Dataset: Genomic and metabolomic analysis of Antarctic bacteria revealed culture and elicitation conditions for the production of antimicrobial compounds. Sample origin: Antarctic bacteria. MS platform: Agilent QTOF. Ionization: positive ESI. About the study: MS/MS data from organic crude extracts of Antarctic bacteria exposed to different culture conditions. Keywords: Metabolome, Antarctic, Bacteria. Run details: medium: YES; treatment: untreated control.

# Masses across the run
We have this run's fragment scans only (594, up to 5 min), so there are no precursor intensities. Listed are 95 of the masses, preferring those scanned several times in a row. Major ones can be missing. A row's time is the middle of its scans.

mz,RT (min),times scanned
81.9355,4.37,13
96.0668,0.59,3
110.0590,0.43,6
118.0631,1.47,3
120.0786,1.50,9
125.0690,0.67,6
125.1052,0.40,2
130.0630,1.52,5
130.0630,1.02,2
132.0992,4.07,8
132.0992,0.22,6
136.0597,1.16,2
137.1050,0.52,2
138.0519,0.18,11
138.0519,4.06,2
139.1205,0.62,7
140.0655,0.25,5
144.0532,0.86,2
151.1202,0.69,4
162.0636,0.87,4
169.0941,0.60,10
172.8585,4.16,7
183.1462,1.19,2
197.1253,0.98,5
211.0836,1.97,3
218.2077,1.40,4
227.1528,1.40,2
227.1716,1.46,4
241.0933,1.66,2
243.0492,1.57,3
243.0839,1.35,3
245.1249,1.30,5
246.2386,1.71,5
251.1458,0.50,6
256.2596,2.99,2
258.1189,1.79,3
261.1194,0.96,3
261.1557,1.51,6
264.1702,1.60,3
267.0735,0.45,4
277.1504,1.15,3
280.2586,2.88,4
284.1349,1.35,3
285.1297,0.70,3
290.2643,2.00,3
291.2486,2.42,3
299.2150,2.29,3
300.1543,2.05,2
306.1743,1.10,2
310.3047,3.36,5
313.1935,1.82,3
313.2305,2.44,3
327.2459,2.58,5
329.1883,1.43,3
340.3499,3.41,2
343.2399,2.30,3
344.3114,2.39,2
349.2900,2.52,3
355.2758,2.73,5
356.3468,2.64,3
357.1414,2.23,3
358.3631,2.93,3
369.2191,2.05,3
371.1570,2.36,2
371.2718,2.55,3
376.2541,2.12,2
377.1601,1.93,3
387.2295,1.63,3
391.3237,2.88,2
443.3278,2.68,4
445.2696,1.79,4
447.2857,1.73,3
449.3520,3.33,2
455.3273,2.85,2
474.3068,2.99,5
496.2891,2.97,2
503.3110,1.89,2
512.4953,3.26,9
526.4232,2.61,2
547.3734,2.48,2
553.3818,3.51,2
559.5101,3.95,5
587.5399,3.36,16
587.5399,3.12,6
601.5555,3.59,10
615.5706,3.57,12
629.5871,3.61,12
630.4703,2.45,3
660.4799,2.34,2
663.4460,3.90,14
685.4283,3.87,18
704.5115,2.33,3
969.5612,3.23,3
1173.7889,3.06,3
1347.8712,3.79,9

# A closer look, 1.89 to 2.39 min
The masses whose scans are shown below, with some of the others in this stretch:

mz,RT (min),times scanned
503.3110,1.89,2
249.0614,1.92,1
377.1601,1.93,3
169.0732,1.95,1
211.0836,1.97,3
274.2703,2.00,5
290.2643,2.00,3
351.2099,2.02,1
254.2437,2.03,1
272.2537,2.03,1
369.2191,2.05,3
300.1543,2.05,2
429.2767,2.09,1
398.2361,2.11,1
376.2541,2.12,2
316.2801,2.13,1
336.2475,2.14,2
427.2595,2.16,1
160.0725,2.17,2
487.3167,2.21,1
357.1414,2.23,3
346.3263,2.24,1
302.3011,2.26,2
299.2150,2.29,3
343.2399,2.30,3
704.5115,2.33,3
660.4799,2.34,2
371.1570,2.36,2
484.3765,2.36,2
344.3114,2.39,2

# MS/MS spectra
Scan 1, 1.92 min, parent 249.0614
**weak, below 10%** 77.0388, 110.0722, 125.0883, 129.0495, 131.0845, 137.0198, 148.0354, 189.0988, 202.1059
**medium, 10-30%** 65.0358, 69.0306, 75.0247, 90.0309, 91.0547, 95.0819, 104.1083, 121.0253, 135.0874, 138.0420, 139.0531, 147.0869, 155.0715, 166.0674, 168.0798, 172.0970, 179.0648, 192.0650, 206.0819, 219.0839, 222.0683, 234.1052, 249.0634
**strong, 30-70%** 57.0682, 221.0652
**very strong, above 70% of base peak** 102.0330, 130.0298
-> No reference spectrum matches. No confident formula. Precursor loses CO to 221.0652. Low-mass fragments fit 91.0547 C7H7+, 77.0388 C6H5+, 57.0682 C4H9+.

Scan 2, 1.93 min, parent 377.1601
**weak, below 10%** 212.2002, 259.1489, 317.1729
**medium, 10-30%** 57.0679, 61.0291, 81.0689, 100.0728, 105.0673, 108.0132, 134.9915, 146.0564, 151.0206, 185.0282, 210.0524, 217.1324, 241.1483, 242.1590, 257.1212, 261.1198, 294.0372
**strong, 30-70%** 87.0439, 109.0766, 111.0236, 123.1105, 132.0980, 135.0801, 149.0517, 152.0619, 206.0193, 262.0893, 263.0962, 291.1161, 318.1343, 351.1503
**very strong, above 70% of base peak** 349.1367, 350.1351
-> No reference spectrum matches. No confident formula. Low-mass fragments fit 109.0766 C6H9N2+, 87.0439 C4H7O2+, 61.0291 C2H5O2+.

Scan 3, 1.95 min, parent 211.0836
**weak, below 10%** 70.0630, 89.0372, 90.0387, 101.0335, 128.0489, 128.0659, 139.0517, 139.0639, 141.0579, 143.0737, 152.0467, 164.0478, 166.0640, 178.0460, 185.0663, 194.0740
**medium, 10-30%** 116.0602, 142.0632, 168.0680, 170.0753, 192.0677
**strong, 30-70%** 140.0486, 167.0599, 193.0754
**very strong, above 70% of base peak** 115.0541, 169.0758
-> Ion C13H11N2O+, likely [M+H]+ of C13H10N2O; structure open. (p = 0.88).
Peaks:
  115.0541 C9H7+
  140.0486 C10H6N+
  142.0632 C10H8N+
  166.0640 C12H8N+
  167.0599 C11H7N2+
  169.0758 C11H9N2+
  193.0754 C13H9N2+

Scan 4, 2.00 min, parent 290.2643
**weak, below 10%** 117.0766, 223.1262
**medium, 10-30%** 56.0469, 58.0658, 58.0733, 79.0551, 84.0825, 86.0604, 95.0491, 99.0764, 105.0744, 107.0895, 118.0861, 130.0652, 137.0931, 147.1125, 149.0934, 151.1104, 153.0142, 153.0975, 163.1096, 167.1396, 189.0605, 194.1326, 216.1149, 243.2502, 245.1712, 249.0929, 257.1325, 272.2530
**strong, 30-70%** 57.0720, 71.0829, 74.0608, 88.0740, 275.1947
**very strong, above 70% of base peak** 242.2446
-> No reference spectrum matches. No confident formula. Precursor loses H2O to 272.2530. Low-mass fragments fit 88.0740 C4H10NO+, 86.0604 C4H8NO+, 79.0551 C6H7+, 74.0608 C3H8NO+, 58.0658 C3H8N+.

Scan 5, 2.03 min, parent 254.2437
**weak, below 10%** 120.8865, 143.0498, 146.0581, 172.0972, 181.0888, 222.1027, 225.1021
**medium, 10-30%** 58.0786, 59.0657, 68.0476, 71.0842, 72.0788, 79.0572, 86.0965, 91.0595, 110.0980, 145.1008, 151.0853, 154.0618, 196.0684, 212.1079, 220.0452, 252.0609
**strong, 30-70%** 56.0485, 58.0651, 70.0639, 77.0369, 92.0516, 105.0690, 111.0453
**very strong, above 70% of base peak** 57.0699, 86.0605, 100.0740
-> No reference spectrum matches. No confident formula.

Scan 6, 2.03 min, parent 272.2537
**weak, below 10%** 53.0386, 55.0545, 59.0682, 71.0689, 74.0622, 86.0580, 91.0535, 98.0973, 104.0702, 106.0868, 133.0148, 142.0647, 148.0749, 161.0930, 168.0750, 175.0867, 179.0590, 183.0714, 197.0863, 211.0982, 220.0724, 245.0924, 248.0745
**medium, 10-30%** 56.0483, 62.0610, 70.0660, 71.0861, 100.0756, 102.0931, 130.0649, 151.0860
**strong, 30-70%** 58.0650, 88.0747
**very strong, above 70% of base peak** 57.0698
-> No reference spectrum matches. No confident formula. Low-mass fragments fit 71.0861 C5H11+, 70.0660 C4H8N+, 62.0610 C2H8NO+, 58.0650 C3H8N+, 57.0698 C4H9+, 56.0483 C3H6N+, 55.0545 C4H7+, 53.0386 C4H5+.

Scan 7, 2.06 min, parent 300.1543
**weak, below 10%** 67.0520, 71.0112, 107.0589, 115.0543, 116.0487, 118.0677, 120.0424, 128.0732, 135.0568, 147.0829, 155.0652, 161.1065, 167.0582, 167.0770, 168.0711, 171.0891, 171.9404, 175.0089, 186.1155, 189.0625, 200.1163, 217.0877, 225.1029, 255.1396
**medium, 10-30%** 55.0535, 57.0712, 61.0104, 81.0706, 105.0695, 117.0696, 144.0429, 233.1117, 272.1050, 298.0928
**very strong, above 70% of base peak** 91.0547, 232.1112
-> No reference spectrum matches. No confident formula. Low-mass fragments fit 117.0696 C9H9+, 115.0543 C9H7+, 91.0547 C7H7+, 81.0706 C6H9+, 71.0112 C3H3O2+, 57.0712 C4H9+, 55.0535 C4H7+.

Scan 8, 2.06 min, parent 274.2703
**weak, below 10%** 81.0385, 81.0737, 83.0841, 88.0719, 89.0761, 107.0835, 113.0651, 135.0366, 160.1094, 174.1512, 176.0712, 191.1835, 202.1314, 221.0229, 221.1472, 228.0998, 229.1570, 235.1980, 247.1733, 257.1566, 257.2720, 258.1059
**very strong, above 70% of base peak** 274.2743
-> Ion formula C16H36NO2+; adduct and structure open. This scan alone may not settle the call.

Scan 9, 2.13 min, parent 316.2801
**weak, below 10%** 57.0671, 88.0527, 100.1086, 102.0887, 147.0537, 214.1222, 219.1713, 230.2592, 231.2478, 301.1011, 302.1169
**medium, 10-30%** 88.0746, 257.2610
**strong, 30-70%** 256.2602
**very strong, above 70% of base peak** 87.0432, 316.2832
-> Ion formula C18H38NO3+; adduct and structure open. This scan alone may not settle the call. (p = 0.93).
Peaks:
  87.0432 C4H7O2+
  88.0746 C4H10NO+
  256.2602 C16H34NO+
  316.2832 C18H38NO3+ (precursor)

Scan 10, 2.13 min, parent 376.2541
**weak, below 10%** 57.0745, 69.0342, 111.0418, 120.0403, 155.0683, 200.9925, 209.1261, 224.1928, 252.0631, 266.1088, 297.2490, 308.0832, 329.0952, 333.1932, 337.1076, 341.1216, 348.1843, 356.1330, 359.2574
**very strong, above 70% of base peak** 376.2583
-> Best ion formula, uncertain: C21H34N3O3+. This scan alone may not settle the call.

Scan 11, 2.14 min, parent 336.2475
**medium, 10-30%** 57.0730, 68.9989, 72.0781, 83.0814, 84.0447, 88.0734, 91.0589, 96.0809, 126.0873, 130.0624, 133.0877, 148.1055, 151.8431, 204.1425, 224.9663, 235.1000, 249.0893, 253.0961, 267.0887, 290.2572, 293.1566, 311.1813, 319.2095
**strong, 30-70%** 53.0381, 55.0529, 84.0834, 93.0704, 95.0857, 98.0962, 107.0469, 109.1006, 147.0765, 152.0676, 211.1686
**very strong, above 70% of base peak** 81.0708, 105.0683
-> Best ion formula, uncertain: C18H35NNaO3+. Another ion of the same compound would help confirm this. (p = 0.78).
Peaks:
  53.0381 C4H5+
  55.0529 C4H7+
  81.0708 C6H9+
  84.0447 C4H6NO+
  93.0704 C7H9+
  95.0857 C7H11+
  96.0809 C6H10N+
  98.0962 C6H12N+
  107.0469 C5H8NaO+
  109.1006 C8H13+
  126.0873 C5H13NNaO+
  147.0765 C8H12NaO+
  152.0676 C6H11NNaO2+
  211.1686 C13H23O2+

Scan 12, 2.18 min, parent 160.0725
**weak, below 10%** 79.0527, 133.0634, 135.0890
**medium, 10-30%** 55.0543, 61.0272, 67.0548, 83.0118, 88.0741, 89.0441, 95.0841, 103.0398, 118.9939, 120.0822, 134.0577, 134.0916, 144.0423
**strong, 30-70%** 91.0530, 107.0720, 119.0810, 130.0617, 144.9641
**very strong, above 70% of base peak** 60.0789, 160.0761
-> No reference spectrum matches. No confident formula. Precursor loses CH2O to 130.0617. Low-mass fragments fit 67.0548 C5H7+, 55.0543 C4H7+.

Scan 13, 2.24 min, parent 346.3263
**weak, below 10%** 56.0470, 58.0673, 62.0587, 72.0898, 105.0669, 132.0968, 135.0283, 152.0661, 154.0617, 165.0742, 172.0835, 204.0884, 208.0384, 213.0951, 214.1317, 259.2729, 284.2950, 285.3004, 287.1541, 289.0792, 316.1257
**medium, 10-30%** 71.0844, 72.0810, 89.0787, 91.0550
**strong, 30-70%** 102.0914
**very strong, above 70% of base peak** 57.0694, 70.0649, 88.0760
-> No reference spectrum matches. No confident formula. Low-mass fragments fit 88.0760 C4H10NO+, 72.0810 C4H10N+, 71.0844 C5H11+, 70.0649 C4H8N+, 62.0587 C2H8NO+, 57.0694 C4H9+.

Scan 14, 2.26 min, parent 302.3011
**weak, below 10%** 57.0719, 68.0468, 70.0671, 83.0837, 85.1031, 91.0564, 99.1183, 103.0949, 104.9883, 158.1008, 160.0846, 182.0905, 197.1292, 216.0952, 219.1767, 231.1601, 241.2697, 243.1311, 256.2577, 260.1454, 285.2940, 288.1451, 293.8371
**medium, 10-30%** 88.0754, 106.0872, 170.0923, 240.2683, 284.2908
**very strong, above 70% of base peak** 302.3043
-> Best ion formula, uncertain: C18H40NO2+.

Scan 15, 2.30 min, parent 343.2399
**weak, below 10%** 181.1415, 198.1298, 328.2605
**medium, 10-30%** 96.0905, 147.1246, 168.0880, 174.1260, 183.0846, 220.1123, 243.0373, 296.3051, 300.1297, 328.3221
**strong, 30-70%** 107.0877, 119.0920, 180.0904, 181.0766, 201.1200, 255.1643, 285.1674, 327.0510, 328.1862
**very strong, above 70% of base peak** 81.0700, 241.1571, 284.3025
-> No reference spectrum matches. No confident formula. Low-mass fragments fit 147.1246 C5H15N4O+, 81.0700 C6H9+.

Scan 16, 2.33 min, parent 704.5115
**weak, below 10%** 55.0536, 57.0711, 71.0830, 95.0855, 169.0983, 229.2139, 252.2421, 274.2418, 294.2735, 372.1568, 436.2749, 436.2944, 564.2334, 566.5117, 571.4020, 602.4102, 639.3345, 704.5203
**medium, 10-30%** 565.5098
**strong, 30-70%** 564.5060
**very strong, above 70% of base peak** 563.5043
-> Best ion formula, uncertain: C34H74NO13+. This scan alone may not settle the call.

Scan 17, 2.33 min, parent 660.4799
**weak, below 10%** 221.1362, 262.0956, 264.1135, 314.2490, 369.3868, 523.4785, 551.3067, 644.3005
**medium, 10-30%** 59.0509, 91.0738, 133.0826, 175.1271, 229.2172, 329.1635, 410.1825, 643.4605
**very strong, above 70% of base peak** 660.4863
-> Best ion formula, uncertain: C32H70NO12+. This scan alone may not settle the call.

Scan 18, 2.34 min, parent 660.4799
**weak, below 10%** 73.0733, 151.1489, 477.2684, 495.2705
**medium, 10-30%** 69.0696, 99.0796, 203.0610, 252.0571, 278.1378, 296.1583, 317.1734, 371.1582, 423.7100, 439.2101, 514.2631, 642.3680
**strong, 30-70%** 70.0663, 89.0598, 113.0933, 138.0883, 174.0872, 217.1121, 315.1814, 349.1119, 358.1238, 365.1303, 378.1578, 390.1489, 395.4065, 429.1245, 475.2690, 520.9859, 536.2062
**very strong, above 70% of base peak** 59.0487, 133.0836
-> Best ion formula, uncertain: C32H70NO12+. This scan alone may not settle the call.

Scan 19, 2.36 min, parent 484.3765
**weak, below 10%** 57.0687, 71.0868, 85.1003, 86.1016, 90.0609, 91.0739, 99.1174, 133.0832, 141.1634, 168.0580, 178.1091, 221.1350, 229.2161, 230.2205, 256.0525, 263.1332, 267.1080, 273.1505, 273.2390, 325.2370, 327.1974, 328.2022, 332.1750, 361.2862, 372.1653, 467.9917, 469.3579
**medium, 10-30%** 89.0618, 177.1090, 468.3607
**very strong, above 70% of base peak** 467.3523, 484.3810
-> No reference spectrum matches. No confident formula. Precursor loses NH3 to 467.3523. Low-mass fragments fit 85.1003 C6H13+, 71.0868 C5H11+, 57.0687 C4H9+.

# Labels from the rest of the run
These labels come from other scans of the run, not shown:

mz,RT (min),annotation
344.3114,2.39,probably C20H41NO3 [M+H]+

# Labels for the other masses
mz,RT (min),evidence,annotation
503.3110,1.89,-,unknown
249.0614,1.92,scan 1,unknown
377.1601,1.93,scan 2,unknown
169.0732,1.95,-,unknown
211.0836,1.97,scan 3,probably C13H10N2O [M+H]+
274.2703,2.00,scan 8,probably C16H36NO2+
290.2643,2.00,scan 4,unknown
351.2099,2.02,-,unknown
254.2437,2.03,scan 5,unknown
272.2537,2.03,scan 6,unknown
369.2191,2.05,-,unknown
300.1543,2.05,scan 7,unknown
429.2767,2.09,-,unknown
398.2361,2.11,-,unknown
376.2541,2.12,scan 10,tentatively C21H34N3O3+
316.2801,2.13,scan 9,probably C18H38NO3+
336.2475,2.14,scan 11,tentatively C18H35NNaO3+
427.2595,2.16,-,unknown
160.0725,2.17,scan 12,unknown
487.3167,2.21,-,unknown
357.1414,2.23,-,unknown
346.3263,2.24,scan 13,unknown
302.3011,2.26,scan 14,tentatively C18H40NO2+
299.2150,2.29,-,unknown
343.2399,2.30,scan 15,unknown
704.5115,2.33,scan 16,tentatively C34H74NO13+
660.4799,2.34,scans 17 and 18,tentatively C32H70NO12+
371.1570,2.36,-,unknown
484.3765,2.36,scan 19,unknown